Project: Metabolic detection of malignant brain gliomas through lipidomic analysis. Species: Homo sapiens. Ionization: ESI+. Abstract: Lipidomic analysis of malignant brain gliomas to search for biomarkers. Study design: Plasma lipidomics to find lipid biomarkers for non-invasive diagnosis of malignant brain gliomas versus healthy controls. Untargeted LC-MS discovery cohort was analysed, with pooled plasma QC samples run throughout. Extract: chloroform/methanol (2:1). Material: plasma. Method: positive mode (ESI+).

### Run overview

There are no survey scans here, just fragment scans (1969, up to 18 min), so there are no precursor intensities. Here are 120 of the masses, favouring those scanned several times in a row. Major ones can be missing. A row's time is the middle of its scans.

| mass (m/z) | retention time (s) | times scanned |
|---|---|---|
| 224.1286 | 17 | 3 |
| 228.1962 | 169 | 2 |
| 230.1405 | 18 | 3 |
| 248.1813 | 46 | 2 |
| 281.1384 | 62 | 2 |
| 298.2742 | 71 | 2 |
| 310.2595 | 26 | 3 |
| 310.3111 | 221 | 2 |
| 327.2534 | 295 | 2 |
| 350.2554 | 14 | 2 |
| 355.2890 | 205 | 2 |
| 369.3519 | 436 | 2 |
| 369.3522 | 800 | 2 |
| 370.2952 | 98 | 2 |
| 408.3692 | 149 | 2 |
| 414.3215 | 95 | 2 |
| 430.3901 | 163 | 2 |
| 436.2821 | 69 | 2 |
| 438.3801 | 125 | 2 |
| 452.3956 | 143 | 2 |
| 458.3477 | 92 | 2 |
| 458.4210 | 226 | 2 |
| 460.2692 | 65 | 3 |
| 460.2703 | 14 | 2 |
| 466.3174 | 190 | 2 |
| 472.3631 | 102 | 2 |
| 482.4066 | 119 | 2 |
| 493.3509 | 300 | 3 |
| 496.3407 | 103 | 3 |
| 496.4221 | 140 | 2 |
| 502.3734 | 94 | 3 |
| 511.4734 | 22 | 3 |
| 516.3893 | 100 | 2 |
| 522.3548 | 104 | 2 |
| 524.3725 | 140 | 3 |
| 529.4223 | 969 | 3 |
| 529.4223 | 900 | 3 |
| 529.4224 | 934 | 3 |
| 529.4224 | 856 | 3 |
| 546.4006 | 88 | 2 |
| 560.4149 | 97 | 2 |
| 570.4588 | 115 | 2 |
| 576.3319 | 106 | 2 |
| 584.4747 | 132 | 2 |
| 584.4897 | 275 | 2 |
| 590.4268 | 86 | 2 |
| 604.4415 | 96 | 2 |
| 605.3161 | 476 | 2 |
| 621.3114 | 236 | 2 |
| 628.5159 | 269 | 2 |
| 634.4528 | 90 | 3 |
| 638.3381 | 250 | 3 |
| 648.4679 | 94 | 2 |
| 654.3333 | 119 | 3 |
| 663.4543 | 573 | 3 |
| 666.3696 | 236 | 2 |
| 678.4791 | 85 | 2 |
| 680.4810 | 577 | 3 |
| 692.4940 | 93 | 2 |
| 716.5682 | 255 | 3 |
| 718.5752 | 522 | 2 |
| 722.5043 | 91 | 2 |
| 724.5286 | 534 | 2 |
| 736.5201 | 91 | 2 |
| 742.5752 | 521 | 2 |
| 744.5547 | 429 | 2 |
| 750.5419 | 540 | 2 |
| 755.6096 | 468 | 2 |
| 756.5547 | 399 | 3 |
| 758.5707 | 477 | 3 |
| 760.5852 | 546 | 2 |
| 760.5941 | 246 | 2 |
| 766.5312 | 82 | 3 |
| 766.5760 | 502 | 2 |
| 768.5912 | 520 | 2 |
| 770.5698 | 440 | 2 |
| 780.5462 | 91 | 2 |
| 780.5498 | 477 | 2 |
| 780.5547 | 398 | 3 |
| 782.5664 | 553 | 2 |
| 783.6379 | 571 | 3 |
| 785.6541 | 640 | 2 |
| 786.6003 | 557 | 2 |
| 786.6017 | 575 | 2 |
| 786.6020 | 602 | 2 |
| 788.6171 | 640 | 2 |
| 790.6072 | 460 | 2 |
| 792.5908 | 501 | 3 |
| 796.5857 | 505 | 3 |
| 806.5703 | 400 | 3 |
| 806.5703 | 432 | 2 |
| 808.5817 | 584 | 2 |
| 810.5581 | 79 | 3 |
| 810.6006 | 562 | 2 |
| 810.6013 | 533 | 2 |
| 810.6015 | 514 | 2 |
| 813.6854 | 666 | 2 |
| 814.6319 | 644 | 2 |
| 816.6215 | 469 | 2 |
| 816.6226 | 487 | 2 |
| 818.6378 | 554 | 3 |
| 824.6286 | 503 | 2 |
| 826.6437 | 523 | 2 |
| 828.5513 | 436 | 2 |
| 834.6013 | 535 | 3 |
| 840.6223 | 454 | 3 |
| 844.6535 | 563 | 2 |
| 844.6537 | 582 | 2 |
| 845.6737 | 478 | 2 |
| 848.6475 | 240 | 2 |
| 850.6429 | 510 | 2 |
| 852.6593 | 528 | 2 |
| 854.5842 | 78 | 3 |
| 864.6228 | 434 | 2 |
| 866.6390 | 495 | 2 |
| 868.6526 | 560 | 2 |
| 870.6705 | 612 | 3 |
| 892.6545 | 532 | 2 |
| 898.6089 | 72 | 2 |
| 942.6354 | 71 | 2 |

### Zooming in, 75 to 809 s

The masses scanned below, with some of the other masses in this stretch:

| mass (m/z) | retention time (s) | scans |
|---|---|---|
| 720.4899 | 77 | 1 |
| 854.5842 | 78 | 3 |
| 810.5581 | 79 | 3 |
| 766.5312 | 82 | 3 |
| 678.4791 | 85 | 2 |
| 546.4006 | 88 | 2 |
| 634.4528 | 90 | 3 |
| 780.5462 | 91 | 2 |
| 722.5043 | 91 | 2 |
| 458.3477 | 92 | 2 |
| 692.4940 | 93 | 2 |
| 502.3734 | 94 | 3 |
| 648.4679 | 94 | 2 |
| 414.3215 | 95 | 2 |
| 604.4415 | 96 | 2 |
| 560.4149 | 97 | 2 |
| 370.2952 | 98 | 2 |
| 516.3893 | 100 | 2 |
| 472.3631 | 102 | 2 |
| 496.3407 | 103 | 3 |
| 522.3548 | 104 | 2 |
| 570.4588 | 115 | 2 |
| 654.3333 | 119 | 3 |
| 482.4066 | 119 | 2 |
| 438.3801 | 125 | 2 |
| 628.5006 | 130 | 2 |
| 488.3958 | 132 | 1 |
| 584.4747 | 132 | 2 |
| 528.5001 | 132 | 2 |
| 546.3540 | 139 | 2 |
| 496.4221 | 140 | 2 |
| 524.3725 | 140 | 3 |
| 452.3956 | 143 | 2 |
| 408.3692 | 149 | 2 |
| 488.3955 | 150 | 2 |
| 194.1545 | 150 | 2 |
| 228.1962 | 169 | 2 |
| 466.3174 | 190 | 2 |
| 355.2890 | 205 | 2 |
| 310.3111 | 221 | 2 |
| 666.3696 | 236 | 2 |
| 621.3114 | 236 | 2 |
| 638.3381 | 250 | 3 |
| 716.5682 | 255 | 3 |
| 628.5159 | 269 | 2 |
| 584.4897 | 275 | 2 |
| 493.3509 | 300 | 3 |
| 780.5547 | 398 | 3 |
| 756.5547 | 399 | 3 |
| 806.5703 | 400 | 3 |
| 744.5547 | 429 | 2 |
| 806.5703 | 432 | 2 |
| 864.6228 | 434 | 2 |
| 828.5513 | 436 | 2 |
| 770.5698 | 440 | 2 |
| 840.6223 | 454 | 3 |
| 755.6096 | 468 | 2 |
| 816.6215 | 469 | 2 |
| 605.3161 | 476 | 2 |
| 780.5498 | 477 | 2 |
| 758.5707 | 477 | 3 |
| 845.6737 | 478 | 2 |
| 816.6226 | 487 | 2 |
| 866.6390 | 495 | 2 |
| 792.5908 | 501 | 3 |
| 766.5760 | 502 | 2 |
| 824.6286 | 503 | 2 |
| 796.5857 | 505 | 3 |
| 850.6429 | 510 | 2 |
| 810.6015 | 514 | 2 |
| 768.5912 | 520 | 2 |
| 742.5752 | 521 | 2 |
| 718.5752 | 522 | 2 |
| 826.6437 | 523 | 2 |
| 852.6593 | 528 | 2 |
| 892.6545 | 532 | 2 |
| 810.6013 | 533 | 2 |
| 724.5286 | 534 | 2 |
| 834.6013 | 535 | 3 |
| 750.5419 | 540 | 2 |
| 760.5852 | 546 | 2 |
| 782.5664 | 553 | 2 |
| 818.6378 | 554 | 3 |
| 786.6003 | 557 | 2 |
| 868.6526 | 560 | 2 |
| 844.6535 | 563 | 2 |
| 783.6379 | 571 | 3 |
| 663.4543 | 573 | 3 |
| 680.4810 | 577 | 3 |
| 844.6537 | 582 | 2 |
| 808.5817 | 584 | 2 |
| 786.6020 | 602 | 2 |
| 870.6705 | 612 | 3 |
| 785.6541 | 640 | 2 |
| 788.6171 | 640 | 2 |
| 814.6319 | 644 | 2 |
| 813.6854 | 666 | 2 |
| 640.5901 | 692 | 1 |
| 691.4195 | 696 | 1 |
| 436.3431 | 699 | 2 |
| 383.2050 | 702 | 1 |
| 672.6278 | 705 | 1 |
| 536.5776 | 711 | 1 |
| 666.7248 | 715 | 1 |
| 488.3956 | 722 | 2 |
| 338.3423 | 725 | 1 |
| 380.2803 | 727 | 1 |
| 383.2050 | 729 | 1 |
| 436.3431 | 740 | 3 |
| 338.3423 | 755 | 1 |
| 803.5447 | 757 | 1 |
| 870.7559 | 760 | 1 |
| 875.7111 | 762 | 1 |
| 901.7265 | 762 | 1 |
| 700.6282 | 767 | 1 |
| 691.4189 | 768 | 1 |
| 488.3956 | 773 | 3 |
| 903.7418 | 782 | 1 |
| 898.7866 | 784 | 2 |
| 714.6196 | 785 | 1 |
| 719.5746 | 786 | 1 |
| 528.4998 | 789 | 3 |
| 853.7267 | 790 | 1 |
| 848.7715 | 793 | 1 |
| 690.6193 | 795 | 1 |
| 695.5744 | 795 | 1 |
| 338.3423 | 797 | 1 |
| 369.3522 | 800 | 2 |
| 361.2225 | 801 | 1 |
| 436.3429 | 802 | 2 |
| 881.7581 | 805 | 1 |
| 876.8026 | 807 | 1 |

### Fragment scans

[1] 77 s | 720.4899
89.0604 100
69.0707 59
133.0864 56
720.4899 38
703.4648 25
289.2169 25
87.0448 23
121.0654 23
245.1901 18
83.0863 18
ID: Level 4: C37H66O12 | [M+NH4]+.
Assigned peaks: 69.0707 = C5H9+; 83.0863 = C6H11+; 87.0448 = C4H7O2+; 89.0604 = C4H9O2+; 121.0654 = C8H9O+; 133.0864 = C6H13O3+; 289.2169 = C19H29O2+; 703.4648 = C37H67O12+ loss of NH3; 720.4899 = C37H70NO12+ precursor

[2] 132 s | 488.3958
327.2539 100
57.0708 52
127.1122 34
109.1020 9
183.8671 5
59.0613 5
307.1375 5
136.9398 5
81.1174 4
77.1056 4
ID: Tentative composition C27H54NO6+.
Assigned peaks: 57.0708 = C4H9+; 109.1020 = C8H13+; 127.1122 = C8H15O+; 327.2539 = C19H35O4+

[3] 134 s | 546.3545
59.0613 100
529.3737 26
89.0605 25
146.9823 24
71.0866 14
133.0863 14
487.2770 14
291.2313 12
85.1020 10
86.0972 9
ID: Composition C26H54NNaO7P+; not identified further. A better scan would help confirm this.

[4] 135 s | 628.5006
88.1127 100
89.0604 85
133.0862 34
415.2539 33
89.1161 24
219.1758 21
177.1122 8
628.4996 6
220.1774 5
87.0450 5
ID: Tentative composition C32H70NO10+.
Assigned peaks: 87.0450 = C4H7O2+; 89.0604 = C4H9O2+; 133.0862 = C6H13O3+; 177.1122 = C8H17O4+; 219.1758 = C15H23O+; 628.4996 = C32H70NO10+ precursor

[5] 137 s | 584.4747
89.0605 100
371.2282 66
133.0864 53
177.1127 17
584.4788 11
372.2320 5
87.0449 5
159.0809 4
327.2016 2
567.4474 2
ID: Tentatively CCCCCCCCCCCCCCOCCOCCOCCOCCOCCOCCOCCOCCO or a related isomer (C30H62O9, [M+NH4]+). Class: Organooxygen compounds.
Assigned peaks: 87.0449 = C4H7O2+; 89.0605 = C4H9O2+; 133.0864 = C6H13O3+; 177.1127 = C8H17O4+; 371.2282 = C16H35O9+; 584.4788 = C30H66NO9+ precursor

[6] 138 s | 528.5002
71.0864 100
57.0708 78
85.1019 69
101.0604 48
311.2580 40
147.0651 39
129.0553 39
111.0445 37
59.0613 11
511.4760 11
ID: Likely formula C32H62O4 ([M+NH4]+, ion C32H66NO4+). Class: Fatty Acyls.
Assigned peaks: 57.0708 = C4H9+; 71.0864 = C5H11+; 85.1019 = C6H13+; 101.0604 = C5H9O2+; 111.0445 = C6H7O2+; 129.0553 = C6H9O3+; 147.0651 = C6H11O4+; 511.4760 = C32H63O4+ loss of NH3
Chance of each structure for C32H62O4 [M+NH4]+: bis(11-methyldodecyl) hexanedioate, CC(C)CCCCCCCCCCOC(=O)CCCCC(=O)OCCCCCCCCCCC(C)C: 16%; ditridecyl hexanedioate, CCCCCCCCCCCCCOC(=O)CCCCC(=O)OCCCCCCCCCCCCC: 12%; none of these: 72%

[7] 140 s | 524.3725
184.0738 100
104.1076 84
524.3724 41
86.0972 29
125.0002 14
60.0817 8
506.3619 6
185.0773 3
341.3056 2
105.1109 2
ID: lysophosphatidylcholine; LPC 18:0; C26H54NO7P; [M+H]+.
Assigned peaks: 60.0817 = C3H10N+; 86.0972 = C5H12N+; 104.1076 = C5H14NO+; 125.0002 = C2H6O4P+; 184.0738 = C5H15NO4P+; 506.3619 = C26H53NO6P+ loss of H2O; 524.3724 = C26H55NO7P+ precursor

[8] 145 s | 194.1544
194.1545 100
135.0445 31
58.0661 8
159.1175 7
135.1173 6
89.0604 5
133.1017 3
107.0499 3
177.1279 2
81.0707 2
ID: Likely formula C12H19NO ([M+H]+, ion C12H20NO+).

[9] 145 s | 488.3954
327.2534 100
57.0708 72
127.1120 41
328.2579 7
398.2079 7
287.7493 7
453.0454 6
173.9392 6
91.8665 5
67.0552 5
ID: Tentative composition C27H54NO6+.
Assigned peaks: 57.0708 = C4H9+; 67.0552 = C5H7+; 127.1120 = C8H15O+; 327.2534 = C19H35O4+

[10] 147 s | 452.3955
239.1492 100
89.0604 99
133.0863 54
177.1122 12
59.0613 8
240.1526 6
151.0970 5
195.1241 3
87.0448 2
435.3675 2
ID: Likely CCCCCCCCCCCCCCOCCOCCOCCOCCOCCO or a close isomer (C24H50O6, [M+NH4]+).
Assigned peaks: 151.0970 = C6H15O4+; 239.1492 = C10H23O6+

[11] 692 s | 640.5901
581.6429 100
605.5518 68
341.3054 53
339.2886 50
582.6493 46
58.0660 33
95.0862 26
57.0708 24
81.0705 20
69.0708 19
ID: Composition C39H78NO5+; not identified further.
Assigned peaks: 57.0708 = C4H9+; 69.0708 = C5H9+; 81.0705 = C6H9+; 95.0862 = C7H11+; 605.5518 = C39H73O4+ loss of H2O + NH3

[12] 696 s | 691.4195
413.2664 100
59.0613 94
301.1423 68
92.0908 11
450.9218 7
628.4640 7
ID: Likely formula C40H60O8 ([M+Na]+, ion C40H60NaO8+).

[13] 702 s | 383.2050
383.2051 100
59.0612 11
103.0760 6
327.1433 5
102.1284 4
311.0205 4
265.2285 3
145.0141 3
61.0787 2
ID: Tentative composition C18H32NaO7+. A better scan would help confirm this.

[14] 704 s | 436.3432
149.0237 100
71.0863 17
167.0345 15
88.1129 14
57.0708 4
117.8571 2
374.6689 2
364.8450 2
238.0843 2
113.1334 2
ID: Likely formula C26H42O4 ([M+NH4]+, ion C26H46NO4+).
Assigned peaks: 71.0863 = C5H11+; 149.0237 = C8H5O3+; 167.0345 = C8H7O4+
Chance of each structure for C26H42O4 [M+NH4]+: Dinonyl phthalate, CCCCCCCCCOC(=O)c1ccccc1C(=O)OCCCCCCCCC: 11%; Octyl decyl phthalate, CCCCCCCCCCOC(=O)c1ccccc1C(=O)OCCCCCCCC: 5%; 1-O-heptyl 2-O-undecyl benzene-1,2-dicarboxylate, CCCCCCCCCCCOC(=O)c1ccccc1C(=O)OCCCCCCC: 4%; bis(2-ethylheptyl) benzene-1,2-dicarboxylate, CCCCCC(CC)COC(=O)c1ccccc1C(=O)OCC(CC)CCCCC: 3%; none of these: 77%

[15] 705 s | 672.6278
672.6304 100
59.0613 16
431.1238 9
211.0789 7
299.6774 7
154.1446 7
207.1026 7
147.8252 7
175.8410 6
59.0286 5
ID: Composition C42H83NNaO3+; not identified further. Another ion of the same compound would help confirm this.

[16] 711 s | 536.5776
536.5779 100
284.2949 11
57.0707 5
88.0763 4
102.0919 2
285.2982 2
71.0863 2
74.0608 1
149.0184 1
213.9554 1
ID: Composition C36H74NO+; not identified further. Class: Fatty Acyls.
Assigned peaks: 57.0707 = C4H9+; 71.0863 = C5H11+; 74.0608 = C3H8NO+; 88.0763 = C4H10NO+; 102.0919 = C5H12NO+; 536.5779 = C36H74NO+ precursor

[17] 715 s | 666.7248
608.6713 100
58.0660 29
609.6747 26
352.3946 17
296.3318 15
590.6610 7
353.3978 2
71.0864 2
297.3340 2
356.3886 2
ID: Candidate ion formulas, none certain: C43H92N3O+, score 0.21.

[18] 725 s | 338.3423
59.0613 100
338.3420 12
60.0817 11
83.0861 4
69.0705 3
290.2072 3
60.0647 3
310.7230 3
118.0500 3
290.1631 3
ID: Tentative composition C22H44NO+. This spectrum alone may not be enough to confirm it. Some main peaks are unassigned, so the spectrum may be mixed.

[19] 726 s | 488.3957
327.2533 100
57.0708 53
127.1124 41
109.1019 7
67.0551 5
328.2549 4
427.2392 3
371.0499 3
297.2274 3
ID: Tentative composition C27H54NO6+.

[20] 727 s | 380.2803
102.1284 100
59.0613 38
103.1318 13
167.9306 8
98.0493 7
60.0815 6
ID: Tentative composition C22H38NO4+. A better scan would help confirm this.
Assigned peaks: 60.0815 = C3H10N+; 102.1284 = C6H16N+

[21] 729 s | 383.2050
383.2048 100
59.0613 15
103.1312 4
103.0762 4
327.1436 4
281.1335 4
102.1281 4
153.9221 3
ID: Tentative composition C18H32NaO7+. A better scan would help confirm this.

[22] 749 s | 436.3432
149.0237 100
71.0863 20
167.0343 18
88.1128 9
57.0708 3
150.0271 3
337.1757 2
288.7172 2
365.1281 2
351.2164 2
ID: Likely formula C26H42O4 ([M+NH4]+, ion C26H46NO4+). Class: Benzene and substituted derivatives.
Assigned peaks: 71.0863 = C5H11+; 149.0237 = C8H5O3+; 167.0343 = C8H7O4+
Chance of each structure for C26H42O4 [M+NH4]+: Dinonyl phthalate, CCCCCCCCCOC(=O)c1ccccc1C(=O)OCCCCCCCCC: 11%; Octyl decyl phthalate, CCCCCCCCCCOC(=O)c1ccccc1C(=O)OCCCCCCCC: 5%; 1-O-heptyl 2-O-undecyl benzene-1,2-dicarboxylate, CCCCCCCCCCCOC(=O)c1ccccc1C(=O)OCCCCCCC: 4%; bis(2-ethylheptyl) benzene-1,2-dicarboxylate, CCCCCC(CC)COC(=O)c1ccccc1C(=O)OCC(CC)CCCCC: 3%; none of these: 77%

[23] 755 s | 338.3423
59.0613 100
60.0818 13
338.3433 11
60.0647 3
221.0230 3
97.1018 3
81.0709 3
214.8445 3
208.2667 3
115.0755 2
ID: Tentative composition C22H44NO+. This spectrum alone may not be enough to confirm it. Some main peaks are unassigned, so the spectrum may be mixed.

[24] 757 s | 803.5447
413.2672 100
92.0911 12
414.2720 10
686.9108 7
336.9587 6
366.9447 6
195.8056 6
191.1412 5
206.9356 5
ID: Tentative composition C48H76NaO8+. Class: Steroids and steroid derivatives.
Assigned peaks: 191.1412 = C11H20NaO+; 413.2672 = C24H38NaO4+

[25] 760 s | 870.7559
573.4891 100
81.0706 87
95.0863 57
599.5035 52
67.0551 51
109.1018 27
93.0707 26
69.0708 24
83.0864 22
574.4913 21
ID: [M+NH4]+ of TG 52:5, C55H96O6 (rule-based lipid annotation).
Assigned peaks: 67.0551 = C5H7+; 69.0708 = C5H9+; 81.0706 = C6H9+; 83.0864 = C6H11+; 93.0707 = C7H9+; 95.0863 = C7H11+; 109.1018 = C8H13+; 573.4891 = C37H65O4+

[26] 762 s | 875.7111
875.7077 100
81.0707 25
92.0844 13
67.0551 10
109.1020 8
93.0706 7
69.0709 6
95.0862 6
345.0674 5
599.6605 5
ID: Appears at about the same time as scan 25, and the two masses fit one molecule, C55H96O6, as [M+NH4]+ there and [M+Na]+ here. Without that clue: Fragments with one fitting formula: 109.1020 C8H13+, 95.0862 C7H11+, 93.0706 C7H9+, 81.0707 C6H9+, 67.0551 C5H7+.

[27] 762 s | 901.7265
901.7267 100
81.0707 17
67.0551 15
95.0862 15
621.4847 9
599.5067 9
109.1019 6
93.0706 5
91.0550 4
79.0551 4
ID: Tentative composition C57H98NaO6+.
Assigned peaks: 67.0551 = C5H7+; 79.0551 = C6H7+; 81.0707 = C6H9+; 91.0550 = C7H7+; 93.0706 = C7H9+; 95.0862 = C7H11+; 109.1019 = C8H13+; 599.5067 = C39H67O4+; 901.7267 = C57H98NaO6+ precursor

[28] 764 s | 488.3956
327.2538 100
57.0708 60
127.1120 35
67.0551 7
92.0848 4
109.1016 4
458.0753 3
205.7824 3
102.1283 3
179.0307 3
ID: Tentative composition C27H54NO6+.
Assigned peaks: 57.0708 = C4H9+; 67.0551 = C5H7+; 127.1120 = C8H15O+; 327.2538 = C19H35O4+

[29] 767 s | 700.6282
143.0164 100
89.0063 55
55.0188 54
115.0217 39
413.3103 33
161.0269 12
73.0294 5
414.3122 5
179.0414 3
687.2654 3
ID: Tentative composition C42H86NO4S+.
Assigned peaks: 55.0188 = C3H3O+; 73.0294 = C3H5O2+; 89.0063 = C3H5OS+; 115.0217 = C5H7OS+; 143.0164 = C6H7O2S+; 161.0269 = C6H9O3S+
Chance of each structure for C42H82O4S [M+NH4]+: CC(C)CCCCCCCCCCCCCCCOC(=O)CCSCCC(=O)OCCCCCCCCCCCCCCCC(C)C: 20%; octadecyl 3-(3-octadecoxy-3-oxopropyl)sulfanylpropanoate, CCCCCCCCCCCCCCCCCCOC(=O)CCSCCC(=O)OCCCCCCCCCCCCCCCCCC: 11%; CCCCCCCCC(CCCCCCCC)COC(=O)CCSCCC(=O)OCC(CCCCCCCC)CCCCCCCC: 7%; none of these: 62%

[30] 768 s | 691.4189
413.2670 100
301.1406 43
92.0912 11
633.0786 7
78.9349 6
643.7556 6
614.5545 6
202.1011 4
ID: Likely formula C40H60O8 ([M+Na]+, ion C40H60NaO8+). A better scan would help confirm this.
Assigned peaks: 413.2670 = C24H38NaO4+

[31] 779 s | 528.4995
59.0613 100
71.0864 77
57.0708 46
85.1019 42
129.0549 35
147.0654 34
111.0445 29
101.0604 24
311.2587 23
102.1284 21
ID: Composition C32H66NO4+; not identified further. Class: Fatty Acyls.
Assigned peaks: 57.0708 = C4H9+; 71.0864 = C5H11+; 85.1019 = C6H13+; 101.0604 = C5H9O2+; 111.0445 = C6H7O2+; 129.0549 = C6H9O3+; 147.0654 = C6H11O4+

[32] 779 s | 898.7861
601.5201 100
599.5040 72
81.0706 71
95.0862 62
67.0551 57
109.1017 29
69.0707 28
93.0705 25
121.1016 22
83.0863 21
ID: Lipid: TG 54:5 (C57H100O6, [M+NH4]+).
Assigned peaks: 67.0551 = C5H7+; 69.0707 = C5H9+; 81.0706 = C6H9+; 83.0863 = C6H11+; 93.0705 = C7H9+; 95.0862 = C7H11+; 109.1017 = C8H13+; 121.1016 = C9H13+; 601.5201 = C39H69O4+

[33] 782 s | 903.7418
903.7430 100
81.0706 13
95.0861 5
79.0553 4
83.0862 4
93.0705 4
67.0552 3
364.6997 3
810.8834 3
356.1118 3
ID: Elutes with scan 32, and the two masses fit one molecule, C57H100O6, as [M+NH4]+ there and [M+Na]+ here. So this ion is probably C57H100NaO6+.
Assigned peaks: 67.0552 = C5H7+; 79.0553 = C6H7+; 81.0706 = C6H9+; 83.0862 = C6H11+; 93.0705 = C7H9+; 95.0861 = C7H11+; 903.7430 = C57H100NaO6+ precursor

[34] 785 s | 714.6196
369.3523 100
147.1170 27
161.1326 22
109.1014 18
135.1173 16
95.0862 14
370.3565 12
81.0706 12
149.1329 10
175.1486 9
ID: Level 3: CE 22:6 | C49H76O2 | [M+NH4]+. Double-bond position and branching are not determined.
Assigned peaks: 81.0706 = C6H9+; 95.0862 = C7H11+; 109.1014 = C8H13+; 135.1173 = C10H15+; 147.1170 = C11H15+; 149.1329 = C11H17+; 161.1326 = C12H17+; 175.1486 = C13H19+; 369.3523 = C27H45+

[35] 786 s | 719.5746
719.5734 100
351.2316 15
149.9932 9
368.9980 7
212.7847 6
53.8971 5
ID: Elutes with scan 34, and the two masses fit one molecule, C49H76O2, as [M+NH4]+ there and [M+Na]+ here. That would make the ion C49H76NaO2+.

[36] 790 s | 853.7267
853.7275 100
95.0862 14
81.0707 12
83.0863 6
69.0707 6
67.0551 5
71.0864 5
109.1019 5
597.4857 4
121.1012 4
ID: Likely formula C53H98O6 ([M+Na]+, ion C53H98NaO6+). Class: Glycerolipids.
Assigned peaks: 67.0551 = C5H7+; 69.0707 = C5H9+; 71.0864 = C5H11+; 81.0707 = C6H9+; 83.0863 = C6H11+; 95.0862 = C7H11+; 109.1019 = C8H13+; 121.1012 = C9H13+; 853.7275 = C53H98NaO6+ precursor

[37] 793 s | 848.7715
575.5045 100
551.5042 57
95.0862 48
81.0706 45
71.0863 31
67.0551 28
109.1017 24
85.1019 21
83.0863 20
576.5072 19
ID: Appears at about the same time as scan 36, and together they fit one molecule, C53H98O6, as [M+Na]+ there and [M+NH4]+ here. Lipid: TG 50:2 (C53H98O6, [M+NH4]+).
Assigned peaks: 67.0551 = C5H7+; 71.0863 = C5H11+; 81.0706 = C6H9+; 83.0863 = C6H11+; 85.1019 = C6H13+; 95.0862 = C7H11+; 109.1017 = C8H13+; 551.5042 = C35H67O4+; 575.5045 = C37H67O4+

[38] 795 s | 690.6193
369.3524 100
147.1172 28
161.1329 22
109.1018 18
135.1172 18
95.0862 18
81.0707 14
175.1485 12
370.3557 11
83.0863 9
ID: CE 20:4, C47H76O2, [M+NH4]+; cholesteryl ester by its class-specific fragments.
Assigned peaks: 81.0707 = C6H9+; 83.0863 = C6H11+; 95.0862 = C7H11+; 109.1018 = C8H13+; 135.1172 = C10H15+; 147.1172 = C11H15+; 161.1329 = C12H17+; 175.1485 = C13H19+; 369.3524 = C27H45+

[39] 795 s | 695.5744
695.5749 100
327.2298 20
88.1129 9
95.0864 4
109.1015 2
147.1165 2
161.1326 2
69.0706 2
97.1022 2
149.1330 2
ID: Appears at about the same time as scan 38, and together they fit one molecule, C47H76O2, as [M+NH4]+ there and [M+Na]+ here. That would make the ion C47H76NaO2+.

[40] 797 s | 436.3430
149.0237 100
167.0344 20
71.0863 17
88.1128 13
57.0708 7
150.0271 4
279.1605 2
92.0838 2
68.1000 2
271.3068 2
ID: Likely formula C26H42O4 ([M+NH4]+, ion C26H46NO4+).
Assigned peaks: 57.0708 = C4H9+; 71.0863 = C5H11+; 149.0237 = C8H5O3+; 167.0344 = C8H7O4+
Chance of each structure for C26H42O4 [M+NH4]+: Dinonyl phthalate, CCCCCCCCCOC(=O)c1ccccc1C(=O)OCCCCCCCCC: 11%; Octyl decyl phthalate, CCCCCCCCCCOC(=O)c1ccccc1C(=O)OCCCCCCCC: 5%; 1-O-heptyl 2-O-undecyl benzene-1,2-dicarboxylate, CCCCCCCCCCCOC(=O)c1ccccc1C(=O)OCCCCCCC: 4%; bis(2-ethylheptyl) benzene-1,2-dicarboxylate, CCCCCC(CC)COC(=O)c1ccccc1C(=O)OCC(CC)CCCCC: 3%; none of these: 77%

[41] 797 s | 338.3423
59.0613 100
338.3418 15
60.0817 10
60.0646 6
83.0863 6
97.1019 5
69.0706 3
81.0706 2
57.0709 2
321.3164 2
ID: Tentative composition C22H44NO+. This spectrum alone may not be enough to confirm it. Some main peaks are unassigned, so the spectrum may be mixed.

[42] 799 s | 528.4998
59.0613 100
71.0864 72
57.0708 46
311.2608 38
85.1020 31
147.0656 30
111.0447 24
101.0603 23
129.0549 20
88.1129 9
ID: Likely formula C32H62O4 ([M+NH4]+, ion C32H66NO4+). Class: Fatty Acyls.
Assigned peaks: 57.0708 = C4H9+; 71.0864 = C5H11+; 85.1020 = C6H13+; 101.0603 = C5H9O2+; 111.0447 = C6H7O2+; 129.0549 = C6H9O3+; 147.0656 = C6H11O4+
Chance of each structure for C32H62O4 [M+NH4]+: bis(11-methyldodecyl) hexanedioate, CC(C)CCCCCCCCCCOC(=O)CCCCC(=O)OCCCCCCCCCCC(C)C: 16%; ditridecyl hexanedioate, CCCCCCCCCCCCCOC(=O)CCCCC(=O)OCCCCCCCCCCCCC: 12%; none of these: 72%

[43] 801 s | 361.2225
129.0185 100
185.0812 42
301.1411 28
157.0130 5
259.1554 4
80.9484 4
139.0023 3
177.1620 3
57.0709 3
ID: [M+H]+ of C18H32O7, probably Tributyl citrate, CCCCOC(=O)CC(O)(CC(=O)OCCCC)C(=O)OCCCC. Class: Carboxylic acids and derivatives.
Assigned peaks: 129.0185 = C5H5O4+; 157.0130 = C6H5O5+; 185.0812 = C9H13O4+; 259.1554 = C13H23O5+
Chance of each structure for C18H32O7 [M+H]+: Tributyl citrate, CCCCOC(=O)CC(O)(CC(=O)OCCCC)C(=O)OCCCC: 87%; tris(2-methylpropyl) 2-hydroxypropane-1,2,3-tricarboxylate, CC(C)COC(=O)CC(O)(CC(=O)OCC(C)C)C(=O)OCC(C)C: 4%; none of these: 9%

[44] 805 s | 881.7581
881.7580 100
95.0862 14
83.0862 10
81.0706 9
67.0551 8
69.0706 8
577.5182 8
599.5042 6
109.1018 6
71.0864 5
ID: Likely formula C55H102O6 ([M+Na]+, ion C55H102NaO6+).
Assigned peaks: 67.0551 = C5H7+; 69.0706 = C5H9+; 71.0864 = C5H11+; 81.0706 = C6H9+; 83.0862 = C6H11+; 95.0862 = C7H11+; 109.1018 = C8H13+; 577.5182 = C35H70NaO4+; 881.7580 = C55H102NaO6+ precursor

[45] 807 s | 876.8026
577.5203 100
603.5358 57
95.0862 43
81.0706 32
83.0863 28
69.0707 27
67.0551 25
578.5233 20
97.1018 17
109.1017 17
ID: Appears at about the same time as scan 44, and the two masses fit one molecule, C55H102O6, as [M+Na]+ there and [M+NH4]+ here. [M+NH4]+ of TG 52:2, C55H102O6 (rule-based lipid annotation).
Assigned peaks: 67.0551 = C5H7+; 69.0707 = C5H9+; 81.0706 = C6H9+; 83.0863 = C6H11+; 95.0862 = C7H11+; 97.1018 = C7H13+; 109.1017 = C8H13+; 577.5203 = C37H69O4+; 603.5358 = C39H71O4+

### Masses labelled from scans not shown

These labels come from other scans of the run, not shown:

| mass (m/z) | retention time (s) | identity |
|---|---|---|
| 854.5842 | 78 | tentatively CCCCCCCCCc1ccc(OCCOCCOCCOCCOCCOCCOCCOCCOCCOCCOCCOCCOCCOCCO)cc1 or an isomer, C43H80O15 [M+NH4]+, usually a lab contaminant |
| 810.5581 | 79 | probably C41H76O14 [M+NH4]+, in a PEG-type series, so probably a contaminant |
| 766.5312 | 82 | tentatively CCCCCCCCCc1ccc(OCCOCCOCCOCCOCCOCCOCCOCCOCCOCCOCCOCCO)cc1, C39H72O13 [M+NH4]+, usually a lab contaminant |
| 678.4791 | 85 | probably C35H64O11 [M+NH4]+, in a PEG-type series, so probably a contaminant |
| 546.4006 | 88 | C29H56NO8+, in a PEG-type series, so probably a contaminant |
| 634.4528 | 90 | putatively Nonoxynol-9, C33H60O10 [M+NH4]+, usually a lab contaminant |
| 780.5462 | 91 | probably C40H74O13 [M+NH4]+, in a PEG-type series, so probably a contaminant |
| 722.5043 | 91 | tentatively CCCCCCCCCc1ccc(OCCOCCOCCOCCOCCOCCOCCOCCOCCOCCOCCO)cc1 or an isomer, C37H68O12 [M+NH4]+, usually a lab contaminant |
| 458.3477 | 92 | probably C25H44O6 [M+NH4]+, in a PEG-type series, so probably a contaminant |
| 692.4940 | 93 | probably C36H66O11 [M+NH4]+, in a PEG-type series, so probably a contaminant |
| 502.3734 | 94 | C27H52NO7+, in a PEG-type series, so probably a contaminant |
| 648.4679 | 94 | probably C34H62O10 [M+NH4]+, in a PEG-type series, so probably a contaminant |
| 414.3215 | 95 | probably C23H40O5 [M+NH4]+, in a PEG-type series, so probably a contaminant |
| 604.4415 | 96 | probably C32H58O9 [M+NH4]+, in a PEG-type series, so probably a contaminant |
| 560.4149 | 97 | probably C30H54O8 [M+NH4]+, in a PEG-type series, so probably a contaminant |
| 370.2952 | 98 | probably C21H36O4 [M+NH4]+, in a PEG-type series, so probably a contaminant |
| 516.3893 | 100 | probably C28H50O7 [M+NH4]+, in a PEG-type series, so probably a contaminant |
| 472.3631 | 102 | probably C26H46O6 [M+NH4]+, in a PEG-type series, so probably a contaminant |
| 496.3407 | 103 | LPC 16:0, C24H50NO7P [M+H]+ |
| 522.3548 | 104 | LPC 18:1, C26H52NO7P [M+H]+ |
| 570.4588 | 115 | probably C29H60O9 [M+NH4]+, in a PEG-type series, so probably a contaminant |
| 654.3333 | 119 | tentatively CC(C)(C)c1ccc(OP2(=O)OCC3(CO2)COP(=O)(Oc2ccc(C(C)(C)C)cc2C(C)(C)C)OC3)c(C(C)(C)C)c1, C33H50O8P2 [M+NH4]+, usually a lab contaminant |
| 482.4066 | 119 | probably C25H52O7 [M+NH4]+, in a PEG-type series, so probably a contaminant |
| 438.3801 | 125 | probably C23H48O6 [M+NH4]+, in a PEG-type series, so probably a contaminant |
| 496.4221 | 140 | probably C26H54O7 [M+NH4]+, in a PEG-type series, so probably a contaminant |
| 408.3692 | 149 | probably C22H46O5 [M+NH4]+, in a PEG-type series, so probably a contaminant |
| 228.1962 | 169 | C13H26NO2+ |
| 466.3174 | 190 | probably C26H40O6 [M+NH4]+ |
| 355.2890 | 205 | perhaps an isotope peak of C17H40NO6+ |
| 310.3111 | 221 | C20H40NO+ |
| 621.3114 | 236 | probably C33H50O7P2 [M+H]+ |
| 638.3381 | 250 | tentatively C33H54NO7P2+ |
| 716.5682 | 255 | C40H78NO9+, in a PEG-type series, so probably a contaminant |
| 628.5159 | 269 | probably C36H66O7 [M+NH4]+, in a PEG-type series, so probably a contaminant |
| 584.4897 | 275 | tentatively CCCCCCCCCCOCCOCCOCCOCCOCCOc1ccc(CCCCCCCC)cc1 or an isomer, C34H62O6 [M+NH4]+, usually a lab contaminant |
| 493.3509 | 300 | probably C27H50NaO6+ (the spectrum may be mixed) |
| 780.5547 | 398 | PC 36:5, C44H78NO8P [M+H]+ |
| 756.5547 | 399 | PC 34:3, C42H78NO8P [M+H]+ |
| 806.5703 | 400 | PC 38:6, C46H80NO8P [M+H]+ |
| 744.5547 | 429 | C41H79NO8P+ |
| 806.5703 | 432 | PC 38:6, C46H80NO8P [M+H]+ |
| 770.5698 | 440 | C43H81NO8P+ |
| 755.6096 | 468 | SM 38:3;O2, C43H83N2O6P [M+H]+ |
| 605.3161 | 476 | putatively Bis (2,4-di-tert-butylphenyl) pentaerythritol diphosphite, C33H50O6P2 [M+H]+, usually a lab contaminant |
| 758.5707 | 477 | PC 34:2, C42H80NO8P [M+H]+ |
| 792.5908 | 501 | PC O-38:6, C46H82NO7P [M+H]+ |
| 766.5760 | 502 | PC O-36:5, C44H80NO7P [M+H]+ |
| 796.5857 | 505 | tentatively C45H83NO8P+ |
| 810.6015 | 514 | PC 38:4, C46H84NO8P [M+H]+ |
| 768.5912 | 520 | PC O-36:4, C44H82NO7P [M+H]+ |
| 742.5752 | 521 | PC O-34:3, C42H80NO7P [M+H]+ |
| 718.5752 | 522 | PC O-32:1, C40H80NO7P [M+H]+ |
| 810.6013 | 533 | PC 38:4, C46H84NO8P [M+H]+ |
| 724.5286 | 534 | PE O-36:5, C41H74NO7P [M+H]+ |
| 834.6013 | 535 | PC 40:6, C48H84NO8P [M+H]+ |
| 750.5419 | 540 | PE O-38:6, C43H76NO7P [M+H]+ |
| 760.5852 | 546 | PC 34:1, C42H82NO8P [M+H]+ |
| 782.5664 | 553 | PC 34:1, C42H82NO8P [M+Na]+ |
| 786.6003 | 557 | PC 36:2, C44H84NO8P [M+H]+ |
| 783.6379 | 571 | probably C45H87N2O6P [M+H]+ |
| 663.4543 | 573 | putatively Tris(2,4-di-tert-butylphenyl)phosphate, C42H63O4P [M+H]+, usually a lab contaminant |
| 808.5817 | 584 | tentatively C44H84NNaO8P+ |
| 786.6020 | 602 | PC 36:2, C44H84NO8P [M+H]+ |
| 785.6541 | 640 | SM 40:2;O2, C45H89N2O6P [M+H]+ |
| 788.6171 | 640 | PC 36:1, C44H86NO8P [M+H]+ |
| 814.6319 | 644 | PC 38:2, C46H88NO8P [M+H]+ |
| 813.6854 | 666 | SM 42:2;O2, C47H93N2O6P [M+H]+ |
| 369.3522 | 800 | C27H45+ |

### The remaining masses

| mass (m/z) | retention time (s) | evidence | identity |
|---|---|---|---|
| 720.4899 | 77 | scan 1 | probably C37H66O12 [M+NH4]+ |
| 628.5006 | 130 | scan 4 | tentatively C32H70NO10+, in a PEG-type series, so probably a contaminant |
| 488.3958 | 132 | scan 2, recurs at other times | tentatively C27H54NO6+ (perhaps background, or a peak's tail) |
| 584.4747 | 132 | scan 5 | tentatively CCCCCCCCCCCCCCOCCOCCOCCOCCOCCOCCOCCOCCO or an isomer, C30H62O9 [M+NH4]+, usually a lab contaminant |
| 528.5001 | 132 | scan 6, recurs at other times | probably C32H62O4 [M+NH4]+ (perhaps background, or a peak's tail) |
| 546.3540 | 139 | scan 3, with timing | probably [M+Na]+ of the molecule that gives 524.3725 (LPC 18:0) |
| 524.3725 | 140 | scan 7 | LPC 18:0, C26H54NO7P [M+H]+ |
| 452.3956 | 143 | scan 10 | likely CCCCCCCCCCCCCCOCCOCCOCCOCCOCCO or an isomer, C24H50O6 [M+NH4]+, usually a lab contaminant |
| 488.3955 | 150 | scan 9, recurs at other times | tentatively C27H54NO6+ (perhaps background, or a peak's tail) |
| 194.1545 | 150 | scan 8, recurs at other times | probably C12H19NO [M+H]+ (perhaps background, or a peak's tail) |
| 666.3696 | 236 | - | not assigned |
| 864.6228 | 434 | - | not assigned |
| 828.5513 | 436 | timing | probably [M+Na]+ of the molecule that gives 806.5703 (PC 38:6) |
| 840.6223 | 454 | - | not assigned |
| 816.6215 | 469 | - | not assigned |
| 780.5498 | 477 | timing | probably [M+Na]+ of the molecule that gives 758.5707 (PC 34:2) |
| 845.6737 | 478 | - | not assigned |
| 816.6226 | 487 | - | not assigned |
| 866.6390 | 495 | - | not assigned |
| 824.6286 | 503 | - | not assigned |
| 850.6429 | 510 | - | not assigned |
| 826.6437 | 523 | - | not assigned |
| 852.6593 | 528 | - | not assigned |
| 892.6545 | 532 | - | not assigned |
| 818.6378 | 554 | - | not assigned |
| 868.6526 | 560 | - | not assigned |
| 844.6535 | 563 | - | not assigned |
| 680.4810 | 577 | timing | probably [M+NH4]+ of the molecule that gives 663.4543 (putatively Tris(2,4-di-tert-butylphenyl)phosphate), usually a lab contaminant |
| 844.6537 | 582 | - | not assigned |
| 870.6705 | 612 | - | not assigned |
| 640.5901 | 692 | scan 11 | C39H78NO5+ |
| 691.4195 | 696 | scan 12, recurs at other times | probably C40H60O8 [M+Na]+ (perhaps background, or a peak's tail) |
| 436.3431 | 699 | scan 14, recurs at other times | probably C26H42O4 [M+NH4]+ (perhaps background, or a peak's tail) |
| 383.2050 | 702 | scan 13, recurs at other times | tentatively C18H32NaO7+ (perhaps background, or a peak's tail) |
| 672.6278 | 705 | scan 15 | probably C42H83NNaO3+ |
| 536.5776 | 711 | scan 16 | C36H74NO+ |
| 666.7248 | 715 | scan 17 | not assigned |
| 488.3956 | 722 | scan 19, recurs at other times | tentatively C27H54NO6+ (perhaps background, or a peak's tail) |
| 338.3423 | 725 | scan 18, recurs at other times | tentatively C22H44NO+ (the spectrum may be mixed) (perhaps background, or a peak's tail) |
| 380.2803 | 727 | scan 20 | tentatively C22H38NO4+ |
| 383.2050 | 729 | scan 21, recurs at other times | tentatively C18H32NaO7+ (perhaps background, or a peak's tail) |
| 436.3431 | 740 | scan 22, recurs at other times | probably C26H42O4 [M+NH4]+ (perhaps background, or a peak's tail) |
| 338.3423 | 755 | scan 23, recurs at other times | tentatively C22H44NO+ (the spectrum may be mixed) (perhaps background, or a peak's tail) |
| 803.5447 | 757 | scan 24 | tentatively C48H76NaO8+ |
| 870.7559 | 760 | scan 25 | TG 52:5, C55H96O6 [M+NH4]+ |
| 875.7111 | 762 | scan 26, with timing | probably [M+Na]+ of the molecule that gives 870.7559 (TG 52:5) |
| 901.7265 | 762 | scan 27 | tentatively C57H98NaO6+ |
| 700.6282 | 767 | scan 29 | tentatively C42H86NO4S+ |
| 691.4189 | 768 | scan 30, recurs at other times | probably C40H60O8 [M+Na]+ (perhaps background, or a peak's tail) |
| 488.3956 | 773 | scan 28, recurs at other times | tentatively C27H54NO6+ (perhaps background, or a peak's tail) |
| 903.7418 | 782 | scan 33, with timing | probably [M+Na]+ of the molecule that gives 898.7866 (TG 54:5) |
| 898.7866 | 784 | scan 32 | TG 54:5, C57H100O6 [M+NH4]+ |
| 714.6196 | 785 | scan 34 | CE 22:6, C49H76O2 [M+NH4]+ |
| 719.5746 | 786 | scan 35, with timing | probably [M+Na]+ of the molecule that gives 714.6196 (CE 22:6) |
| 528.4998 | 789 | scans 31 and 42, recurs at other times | probably C32H62O4 [M+NH4]+ (perhaps background, or a peak's tail) |
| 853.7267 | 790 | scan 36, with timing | probably [M+Na]+ of the molecule that gives 848.7715 (TG 50:2) |
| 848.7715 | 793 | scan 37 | TG 50:2, C53H98O6 [M+NH4]+ |
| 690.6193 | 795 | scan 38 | CE 20:4, C47H76O2 [M+NH4]+ |
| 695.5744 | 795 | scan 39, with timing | probably [M+Na]+ of the molecule that gives 690.6193 (CE 20:4) |
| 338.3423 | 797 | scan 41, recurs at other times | tentatively C22H44NO+ (the spectrum may be mixed) (perhaps background, or a peak's tail) |
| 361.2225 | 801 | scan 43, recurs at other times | likely Tributyl citrate, C18H32O7 [M+H]+, usually a lab contaminant (perhaps background, or a peak's tail) |
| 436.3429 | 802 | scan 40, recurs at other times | probably C26H42O4 [M+NH4]+ (perhaps background, or a peak's tail) |
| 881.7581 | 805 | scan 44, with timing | probably [M+Na]+ of the molecule that gives 876.8026 (TG 52:2) |
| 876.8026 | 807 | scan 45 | TG 52:2, C55H102O6 [M+NH4]+ |

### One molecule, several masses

- At 140 s, 2 masses probably come from one molecule, LPC 18:0 (C26H54NO7P): 524.3725 [M+H]+ and 546.3540 [M+Na]+.
- At 432 s, 2 masses probably come from one molecule, PC 38:6 (C46H80NO8P): 806.5703 [M+H]+ and 828.5513 [M+Na]+.
- At 477 s, 2 masses probably come from one molecule, PC 34:2 (C42H80NO8P): 758.5707 [M+H]+ and 780.5498 [M+Na]+.
- At 573 s, 2 masses probably come from one molecule, putatively Tris(2,4-di-tert-butylphenyl)phosphate (C42H63O4P), usually a lab contaminant: 663.4543 [M+H]+ and 680.4810 [M+NH4]+.
- At 760 s, 2 masses probably come from one molecule, TG 52:5 (C55H96O6): 870.7559 [M+NH4]+ and 875.7111 [M+Na]+.
- At 784 s, 2 masses probably come from one molecule, TG 54:5 (C57H100O6): 898.7866 [M+NH4]+ and 903.7418 [M+Na]+.
- At 785 s, 2 masses probably come from one molecule, CE 22:6 (C49H76O2): 714.6196 [M+NH4]+ and 719.5746 [M+Na]+.
- At 793 s, 2 masses probably come from one molecule, TG 50:2 (C53H98O6): 848.7715 [M+NH4]+ and 853.7267 [M+Na]+.
- At 795 s, 2 masses probably come from one molecule, CE 20:4 (C47H76O2): 690.6193 [M+NH4]+ and 695.5744 [M+Na]+.
- At 807 s, 2 masses probably come from one molecule, TG 52:2 (C55H102O6): 876.8026 [M+NH4]+ and 881.7581 [M+Na]+.